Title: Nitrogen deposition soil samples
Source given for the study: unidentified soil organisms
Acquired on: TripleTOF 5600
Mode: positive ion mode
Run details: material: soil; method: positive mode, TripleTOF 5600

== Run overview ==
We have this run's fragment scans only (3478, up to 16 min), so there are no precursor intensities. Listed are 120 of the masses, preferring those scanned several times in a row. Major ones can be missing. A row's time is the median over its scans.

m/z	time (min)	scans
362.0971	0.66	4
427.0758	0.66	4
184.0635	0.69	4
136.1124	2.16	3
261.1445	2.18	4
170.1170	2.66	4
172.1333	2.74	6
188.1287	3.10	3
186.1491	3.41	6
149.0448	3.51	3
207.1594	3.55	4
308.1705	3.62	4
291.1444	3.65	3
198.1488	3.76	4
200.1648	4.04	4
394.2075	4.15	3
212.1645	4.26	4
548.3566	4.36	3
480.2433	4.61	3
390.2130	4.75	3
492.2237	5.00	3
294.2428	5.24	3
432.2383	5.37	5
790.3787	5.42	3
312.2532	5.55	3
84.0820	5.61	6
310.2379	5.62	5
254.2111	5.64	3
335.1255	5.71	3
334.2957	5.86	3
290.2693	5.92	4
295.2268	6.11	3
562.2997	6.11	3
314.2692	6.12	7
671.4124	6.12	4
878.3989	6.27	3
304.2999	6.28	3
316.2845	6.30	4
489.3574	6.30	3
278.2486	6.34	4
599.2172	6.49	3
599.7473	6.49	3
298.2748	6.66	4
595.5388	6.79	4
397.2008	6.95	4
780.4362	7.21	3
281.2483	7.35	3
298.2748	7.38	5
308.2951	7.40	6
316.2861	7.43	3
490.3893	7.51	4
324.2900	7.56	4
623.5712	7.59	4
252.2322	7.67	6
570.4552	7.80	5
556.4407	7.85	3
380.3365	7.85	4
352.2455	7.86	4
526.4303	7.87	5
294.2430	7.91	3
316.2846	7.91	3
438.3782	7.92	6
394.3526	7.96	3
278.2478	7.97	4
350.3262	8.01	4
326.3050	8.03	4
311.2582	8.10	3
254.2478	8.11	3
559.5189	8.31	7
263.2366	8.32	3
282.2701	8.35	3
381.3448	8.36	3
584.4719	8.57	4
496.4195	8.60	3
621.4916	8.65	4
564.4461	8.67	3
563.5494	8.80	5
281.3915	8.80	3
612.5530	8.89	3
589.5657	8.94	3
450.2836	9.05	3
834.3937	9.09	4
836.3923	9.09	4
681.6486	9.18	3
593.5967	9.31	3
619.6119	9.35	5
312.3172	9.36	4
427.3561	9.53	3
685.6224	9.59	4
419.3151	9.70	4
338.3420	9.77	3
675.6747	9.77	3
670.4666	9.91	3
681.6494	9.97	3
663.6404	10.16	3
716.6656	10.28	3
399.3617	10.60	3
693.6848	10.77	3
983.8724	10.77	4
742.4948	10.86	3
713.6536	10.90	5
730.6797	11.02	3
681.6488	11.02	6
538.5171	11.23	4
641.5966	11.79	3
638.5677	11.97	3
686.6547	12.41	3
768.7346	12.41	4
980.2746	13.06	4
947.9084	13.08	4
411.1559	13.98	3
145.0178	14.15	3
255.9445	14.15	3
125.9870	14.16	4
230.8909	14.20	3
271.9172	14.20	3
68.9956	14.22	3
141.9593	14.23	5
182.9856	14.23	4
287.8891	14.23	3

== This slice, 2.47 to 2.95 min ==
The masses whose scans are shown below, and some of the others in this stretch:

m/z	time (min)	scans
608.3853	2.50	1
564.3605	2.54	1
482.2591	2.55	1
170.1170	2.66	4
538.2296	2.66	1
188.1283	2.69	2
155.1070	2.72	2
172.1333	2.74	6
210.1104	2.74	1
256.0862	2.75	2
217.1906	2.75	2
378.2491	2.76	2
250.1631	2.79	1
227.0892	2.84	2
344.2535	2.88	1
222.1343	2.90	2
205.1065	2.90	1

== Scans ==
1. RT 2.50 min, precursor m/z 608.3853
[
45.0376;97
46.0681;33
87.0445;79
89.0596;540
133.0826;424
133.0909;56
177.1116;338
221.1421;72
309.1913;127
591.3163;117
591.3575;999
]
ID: Likely HO-PEG13-OH, OCCOCCOCCOCCOCCOCCOCCOCCOCCOCCOCCOCCOCCO (C26H54O14, [M+NH4]+). Confidence 0.83.
Structure candidates for C26H54O14 [M+NH4]+, most likely first:
HO-PEG13-OH, OCCOCCOCCOCCOCCOCCOCCOCCOCCOCCOCCOCCOCCO (83%)
other (17%)
Fragment ions:
591.3575 C26H55O14+ (NH3 lost)
309.1913 C14H29O7+
177.1116 C8H17O4+
89.0596 C4H9O2+
87.0445 C4H7O2+

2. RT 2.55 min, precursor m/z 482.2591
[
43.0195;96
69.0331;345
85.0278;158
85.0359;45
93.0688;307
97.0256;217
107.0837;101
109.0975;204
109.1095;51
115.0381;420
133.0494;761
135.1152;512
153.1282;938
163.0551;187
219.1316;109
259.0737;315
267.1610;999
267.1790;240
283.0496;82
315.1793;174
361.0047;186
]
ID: Ion C21H40NO11+, likely [M+NH4]+ of C21H36O11; structure open. Confidence 0.90.
Fragment ions:
315.1793 C16H27O6+ (C5H13NO5 lost)
267.1790 C12H27O6+
259.0737 C18H11O2+
163.0551 C13H7+
153.1282 C10H17O+
133.0494 C5H9O4+
115.0381 C5H7O3+
93.0688 C7H9+
85.0278 C4H5O2+
69.0331 C4H5O+
43.0195 C2H3O+

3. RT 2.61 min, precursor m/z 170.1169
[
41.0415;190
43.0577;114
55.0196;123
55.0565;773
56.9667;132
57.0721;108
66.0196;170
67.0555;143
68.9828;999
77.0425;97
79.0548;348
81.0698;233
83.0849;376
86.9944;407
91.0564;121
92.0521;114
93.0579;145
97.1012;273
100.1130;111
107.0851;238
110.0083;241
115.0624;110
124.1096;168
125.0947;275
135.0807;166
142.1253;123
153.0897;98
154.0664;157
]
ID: Ion C9H16NO2+, likely [M+H]+ of C9H15NO2; structure open. Some main peaks are unassigned, so the spectrum may be mixed.

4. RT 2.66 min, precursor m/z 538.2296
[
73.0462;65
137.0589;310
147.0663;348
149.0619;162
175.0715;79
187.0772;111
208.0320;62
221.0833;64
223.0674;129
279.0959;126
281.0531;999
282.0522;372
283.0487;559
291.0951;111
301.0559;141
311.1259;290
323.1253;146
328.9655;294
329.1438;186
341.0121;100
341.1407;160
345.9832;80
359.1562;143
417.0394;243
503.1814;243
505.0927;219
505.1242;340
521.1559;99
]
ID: Ion formula probably C26H36NO11+. Confidence 0.57.
Fragment ions:
359.1562 C13H27O11+ (C13H9N lost)
341.1407 C20H21O5+ (C6H15NO6 lost)
341.0121 C13H9O11+ (C13H27N lost)
329.1438 C12H25O10+
311.1259 C19H19O4+
301.0559 C12H13O9+
187.0772 C12H11O2+
147.0663 C6H11O4+
137.0589 C8H9O2+

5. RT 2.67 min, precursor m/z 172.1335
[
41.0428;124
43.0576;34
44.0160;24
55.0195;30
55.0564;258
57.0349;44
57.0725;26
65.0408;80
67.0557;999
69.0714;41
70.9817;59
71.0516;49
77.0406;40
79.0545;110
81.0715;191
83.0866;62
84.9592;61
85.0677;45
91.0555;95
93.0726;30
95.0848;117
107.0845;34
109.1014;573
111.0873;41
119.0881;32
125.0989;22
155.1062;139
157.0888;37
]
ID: Ion formula C9H18NO2+; adduct and structure open. Confidence 1.00.
Fragment ions:
155.1062 C9H15O2+ (NH3 lost)
109.1014 C8H13+ (CH5NO2 lost)
95.0848 C7H11+ (C2H7NO2 lost)
91.0555 C7H7+
83.0866 C6H11+ (C3H7NO2 lost)
81.0715 C6H9+ (C3H9NO2 lost)
79.0545 C6H7+
69.0714 C5H9+ (C4H9NO2 lost)
67.0557 C5H7+ (C4H11NO2 lost)
57.0349 C3H5O+ (C6H13NO lost)

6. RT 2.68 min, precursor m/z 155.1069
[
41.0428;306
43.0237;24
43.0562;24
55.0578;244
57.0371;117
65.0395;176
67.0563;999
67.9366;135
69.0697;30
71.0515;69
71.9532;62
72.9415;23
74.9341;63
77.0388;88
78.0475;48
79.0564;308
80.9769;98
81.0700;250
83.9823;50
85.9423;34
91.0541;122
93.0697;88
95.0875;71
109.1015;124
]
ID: Ion C9H15O2+, likely [M+H]+ of C9H14O2; structure open. Some main peaks are unassigned, so the spectrum may be mixed.

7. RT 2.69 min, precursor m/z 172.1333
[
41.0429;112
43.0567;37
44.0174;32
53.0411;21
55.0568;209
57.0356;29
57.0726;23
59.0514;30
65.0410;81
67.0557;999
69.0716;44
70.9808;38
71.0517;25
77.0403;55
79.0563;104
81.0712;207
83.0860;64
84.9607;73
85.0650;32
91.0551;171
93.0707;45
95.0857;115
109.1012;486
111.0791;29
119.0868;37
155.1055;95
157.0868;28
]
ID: Elutes with scan 6, and the two masses fit one molecule, C9H14O2, as [M+H]+ there and [M+NH4]+ here. That would make the ion C9H18NO2+.
Fragment ions:
155.1055 C9H15O2+ (NH3 lost)
109.1012 C8H13+ (CH5NO2 lost)
95.0857 C7H11+ (C2H7NO2 lost)
93.0707 C7H9+
91.0551 C7H7+
83.0860 C6H11+ (C3H7NO2 lost)
81.0712 C6H9+ (C3H9NO2 lost)
77.0403 C6H5+
69.0716 C5H9+ (C4H9NO2 lost)
67.0557 C5H7+ (C4H11NO2 lost)

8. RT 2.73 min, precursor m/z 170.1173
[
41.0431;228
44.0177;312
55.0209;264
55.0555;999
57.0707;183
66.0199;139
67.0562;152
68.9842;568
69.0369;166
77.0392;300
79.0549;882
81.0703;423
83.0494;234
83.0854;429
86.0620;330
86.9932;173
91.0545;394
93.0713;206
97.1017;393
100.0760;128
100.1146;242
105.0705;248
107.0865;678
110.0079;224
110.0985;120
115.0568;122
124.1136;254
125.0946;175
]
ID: Ion formula C9H16NO2+; adduct and structure open. Confidence 0.93.
Fragment ions:
125.0946 C8H13O+ (CH3NO lost)
124.1136 C8H14N+ (CH2O2 lost)
107.0865 C8H11+ (CH5NO2 lost)
105.0705 C8H9+
100.0760 C5H10NO+ (C4H6O lost)
97.1017 C7H13+ (C2H3NO2 lost)
93.0713 C7H9+ (C2H7NO2 lost)
91.0545 C7H7+
83.0854 C6H11+ (C3H5NO2 lost)
83.0494 C5H7O+ (C4H9NO lost)
81.0703 C6H9+ (C3H7NO2 lost)
79.0549 C6H7+ (C3H9NO2 lost)
77.0392 C6H5+
57.0707 C4H9+ (C5H7NO2 lost)
55.0555 C4H7+ (C5H9NO2 lost)

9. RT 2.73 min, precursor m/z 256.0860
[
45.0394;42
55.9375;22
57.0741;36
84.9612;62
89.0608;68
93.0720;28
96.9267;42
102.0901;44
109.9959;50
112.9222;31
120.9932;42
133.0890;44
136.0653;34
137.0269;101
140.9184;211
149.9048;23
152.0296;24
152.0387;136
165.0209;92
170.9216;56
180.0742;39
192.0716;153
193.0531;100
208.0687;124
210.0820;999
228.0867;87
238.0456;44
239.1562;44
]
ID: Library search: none. No confident formula. Precursor loses CH2O2 to 210.0820, CH2O2 + H2O to 192.0716. Fragments with one fitting formula: 89.0608 C4H9O2+.

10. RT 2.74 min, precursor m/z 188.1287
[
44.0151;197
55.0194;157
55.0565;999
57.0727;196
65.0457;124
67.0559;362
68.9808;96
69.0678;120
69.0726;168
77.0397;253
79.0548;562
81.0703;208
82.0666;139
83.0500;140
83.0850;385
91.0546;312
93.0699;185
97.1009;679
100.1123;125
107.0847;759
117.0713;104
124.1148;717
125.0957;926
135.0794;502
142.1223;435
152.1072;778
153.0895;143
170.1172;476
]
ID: Ion C9H18NO3+, likely [M+H]+ of C9H17NO3; structure open. Confidence 0.90.
Structure candidates for C9H17NO3 [M+H]+, most likely first:
9-amino-9-oxononanoic acid, NC(=O)CCCCCCCC(=O)O (52%)
8-amino-7-oxononanoic acid, CC(N)C(=O)CCCCCC(=O)O (7%)
8-amino-2-methyl-8-oxooctanoic acid, CC(CCCCCC(N)=O)C(=O)O (5%)
other (36%)
Fragment ions:
170.1172 C9H16NO2+ (H2O lost)
153.0895 C9H13O2+ (H2O + NH3 lost)
152.1072 C9H14NO+ (2 H2O lost)
142.1223 C8H16NO+ (CH2O2 lost)
135.0794 C9H11O+ (2 H2O + NH3 lost)
125.0957 C8H13O+ (CH5NO2 lost)
117.0713 C9H9+
107.0847 C8H11+
100.1123 C6H14N+ (C3H4O3 lost)
97.1009 C7H13+ (C2H5NO3 lost)
93.0699 C7H9+
91.0546 C7H7+
83.0850 C6H11+ (C3H7NO3 lost)
83.0500 C5H7O+ (C4H11NO2 lost)
82.0666 C5H8N+ (C4H10O3 lost)
81.0703 C6H9+ (C3H9NO3 lost)
79.0548 C6H7+
77.0397 C6H5+
67.0559 C5H7+ (C4H11NO3 lost)
55.0194 C3H3O+ (C6H15NO2 lost)

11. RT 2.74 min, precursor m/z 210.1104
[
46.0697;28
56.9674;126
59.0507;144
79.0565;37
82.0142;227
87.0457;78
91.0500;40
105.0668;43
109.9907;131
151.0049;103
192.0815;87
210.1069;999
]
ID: Comes out with scan 10, and the two masses fit one molecule, C9H17NO3, as [M+H]+ there and [M+Na]+ here. Going by this scan only: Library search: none. No confident formula. Fragments with one fitting formula: 87.0457 C4H7O2+, 59.0507 C3H7O+.

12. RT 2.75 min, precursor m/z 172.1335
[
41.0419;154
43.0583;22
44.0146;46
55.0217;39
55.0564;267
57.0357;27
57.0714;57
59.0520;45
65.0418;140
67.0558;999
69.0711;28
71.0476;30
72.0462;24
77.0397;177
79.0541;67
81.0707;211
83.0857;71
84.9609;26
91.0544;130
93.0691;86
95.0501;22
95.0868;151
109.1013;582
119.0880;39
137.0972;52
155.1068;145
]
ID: Elutes with scan 6, and together they fit one molecule, C9H14O2, as [M+H]+ there and [M+NH4]+ here. So this ion is probably C9H18NO2+.
Fragment ions:
155.1068 C9H15O2+ (NH3 lost)
137.0972 C9H13O+ (H2O + NH3 lost)
109.1013 C8H13+ (CH5NO2 lost)
95.0868 C7H11+ (C2H7NO2 lost)
93.0691 C7H9+
91.0544 C7H7+
83.0857 C6H11+ (C3H7NO2 lost)
81.0707 C6H9+ (C3H9NO2 lost)
79.0541 C6H7+
77.0397 C6H5+
67.0558 C5H7+ (C4H11NO2 lost)
57.0714 C4H9+ (C5H9NO2 lost)

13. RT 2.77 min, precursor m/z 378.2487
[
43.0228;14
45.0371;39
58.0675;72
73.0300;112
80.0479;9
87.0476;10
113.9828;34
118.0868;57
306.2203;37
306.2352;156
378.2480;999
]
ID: Ion formula probably C18H36NO7+. A better scan would help confirm this.

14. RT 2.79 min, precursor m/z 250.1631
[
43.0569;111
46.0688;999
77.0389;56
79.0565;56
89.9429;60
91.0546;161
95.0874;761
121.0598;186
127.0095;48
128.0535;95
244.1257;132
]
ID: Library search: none. No confident formula. Fragments with one fitting formula: 91.0546 C7H7+, 77.0389 C6H5+. Commonly read as 91.0546 (benzyl or tropylium), though other structures fit.

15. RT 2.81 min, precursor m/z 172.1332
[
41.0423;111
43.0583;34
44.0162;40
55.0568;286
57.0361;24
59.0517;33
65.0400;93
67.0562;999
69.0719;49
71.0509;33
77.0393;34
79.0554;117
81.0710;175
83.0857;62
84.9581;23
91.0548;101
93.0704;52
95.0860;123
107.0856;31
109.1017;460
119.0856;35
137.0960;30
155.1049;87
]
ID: Elutes with scan 6, and together they fit one molecule, C9H14O2, as [M+H]+ there and [M+NH4]+ here. That would make the ion C9H18NO2+.

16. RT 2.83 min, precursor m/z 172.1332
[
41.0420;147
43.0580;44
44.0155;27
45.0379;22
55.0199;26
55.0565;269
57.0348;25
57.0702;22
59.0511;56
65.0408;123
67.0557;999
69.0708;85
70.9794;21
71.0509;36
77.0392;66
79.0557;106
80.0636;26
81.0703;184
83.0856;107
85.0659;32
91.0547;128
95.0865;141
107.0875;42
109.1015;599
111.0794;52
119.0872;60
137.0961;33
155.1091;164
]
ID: Appears at about the same time as scan 6, and together they fit one molecule, C9H14O2, as [M+H]+ there and [M+NH4]+ here. That would make the ion C9H18NO2+.
Fragment ions:
119.0872 C9H11+ (2 H2O + NH3 lost)
111.0794 C7H11O+ (C2H7NO lost)
109.1015 C8H13+ (CH5NO2 lost)
95.0865 C7H11+ (C2H7NO2 lost)
91.0547 C7H7+
83.0856 C6H11+ (C3H7NO2 lost)
81.0703 C6H9+ (C3H9NO2 lost)
79.0557 C6H7+
77.0392 C6H5+
69.0708 C5H9+ (C4H9NO2 lost)
67.0557 C5H7+ (C4H11NO2 lost)

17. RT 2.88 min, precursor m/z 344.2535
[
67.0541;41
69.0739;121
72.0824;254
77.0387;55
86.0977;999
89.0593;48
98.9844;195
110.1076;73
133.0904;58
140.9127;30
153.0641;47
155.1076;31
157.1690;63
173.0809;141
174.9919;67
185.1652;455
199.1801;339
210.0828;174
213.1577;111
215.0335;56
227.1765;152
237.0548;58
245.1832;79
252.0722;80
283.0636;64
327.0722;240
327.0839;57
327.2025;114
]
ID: Ion formula probably C17H34N3O4+. This spectrum alone may not be enough to confirm it. Confidence 0.57.
Fragment ions:
227.1765 C12H23N2O2+ (C5H11NO2 lost)
213.1577 C11H21N2O2+ (C6H13NO2 lost)
199.1801 C11H23N2O+ (C6H11NO3 lost)
185.1652 C10H21N2O+ (C7H13NO3 lost)
173.0809 C8H13O4+ (C9H21N3 lost)
157.1690 C9H21N2+ (C8H13NO4 lost)
86.0977 C5H12N+
77.0387 C6H5+
72.0824 C4H10N+
67.0541 C5H7+

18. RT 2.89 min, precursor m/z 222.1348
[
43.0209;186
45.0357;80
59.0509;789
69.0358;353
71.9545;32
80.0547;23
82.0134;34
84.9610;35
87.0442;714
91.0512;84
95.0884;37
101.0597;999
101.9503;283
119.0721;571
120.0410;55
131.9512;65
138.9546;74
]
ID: Ion formula probably C9H20NO5+. This ion alone may not settle the call. Confidence 0.57.
Fragment ions:
101.0597 C5H9O2+ (C4H11NO3 lost)
87.0442 C4H7O2+ (C5H13NO3 lost)

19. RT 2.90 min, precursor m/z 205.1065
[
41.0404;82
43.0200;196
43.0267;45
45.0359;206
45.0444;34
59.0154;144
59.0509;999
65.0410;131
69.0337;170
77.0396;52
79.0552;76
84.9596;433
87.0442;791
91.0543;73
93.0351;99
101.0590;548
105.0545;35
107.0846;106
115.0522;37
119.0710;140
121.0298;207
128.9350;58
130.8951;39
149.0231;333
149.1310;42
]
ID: Ion C9H17O5+, likely [M+H]+ of C9H16O5; structure open. Some main peaks are unassigned, so the spectrum may be mixed.

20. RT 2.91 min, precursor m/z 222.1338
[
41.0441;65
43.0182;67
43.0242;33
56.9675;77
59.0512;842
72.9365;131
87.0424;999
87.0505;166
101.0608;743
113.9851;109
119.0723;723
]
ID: Ion formula C9H20NO5+; adduct and structure open. Confidence 1.00.
Fragment ions:
101.0608 C5H9O2+ (C4H11NO3 lost)
87.0424 C4H7O2+ (C5H13NO3 lost)
43.0182 C2H3O+ (C7H17NO4 lost)

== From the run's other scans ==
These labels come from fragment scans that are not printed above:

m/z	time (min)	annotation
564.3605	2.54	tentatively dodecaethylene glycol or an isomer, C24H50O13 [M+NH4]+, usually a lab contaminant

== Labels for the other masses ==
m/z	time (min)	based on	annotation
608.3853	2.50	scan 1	likely HO-PEG13-OH, C26H54O14 [M+NH4]+, usually a lab contaminant
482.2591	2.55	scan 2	probably C21H36O11 [M+NH4]+
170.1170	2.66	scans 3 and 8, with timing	probably [M+H-H2O]+ of the molecule that gives 188.1283 (C9H17NO3)
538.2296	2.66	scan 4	tentatively C26H36NO11+
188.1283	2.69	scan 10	probably C9H17NO3 [M+H]+
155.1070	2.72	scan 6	probably C9H14O2 [M+H]+ (the spectrum may be mixed)
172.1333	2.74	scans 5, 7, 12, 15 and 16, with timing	probably [M+NH4]+ of the molecule that gives 155.1070 (C9H14O2)
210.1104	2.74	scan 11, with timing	probably [M+Na]+ of the molecule that gives 188.1283 (C9H17NO3)
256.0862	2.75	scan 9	unlabelled
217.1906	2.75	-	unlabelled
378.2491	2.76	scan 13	tentatively C18H36NO7+
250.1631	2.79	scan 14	unlabelled
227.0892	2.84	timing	probably [M+Na]+ of the molecule that gives 205.1065 (C9H16O5)
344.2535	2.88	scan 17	tentatively C17H34N3O4+
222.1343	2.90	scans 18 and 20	tentatively C9H20NO5+
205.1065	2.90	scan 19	probably C9H16O5 [M+H]+ (the spectrum may be mixed)

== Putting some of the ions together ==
- At 2.69 min, 3 masses probably come from one molecule, C9H17NO3: 188.1283 [M+H]+, 210.1104 [M+Na]+ and 170.1170 [M+H-H2O]+.
- At 2.72 min, 2 masses probably come from one molecule, C9H14O2: 155.1070 [M+H]+ and 172.1333 [M+NH4]+.
- At 2.90 min, 2 masses probably come from one molecule, C9H16O5: 205.1065 [M+H]+ and 227.0892 [M+Na]+.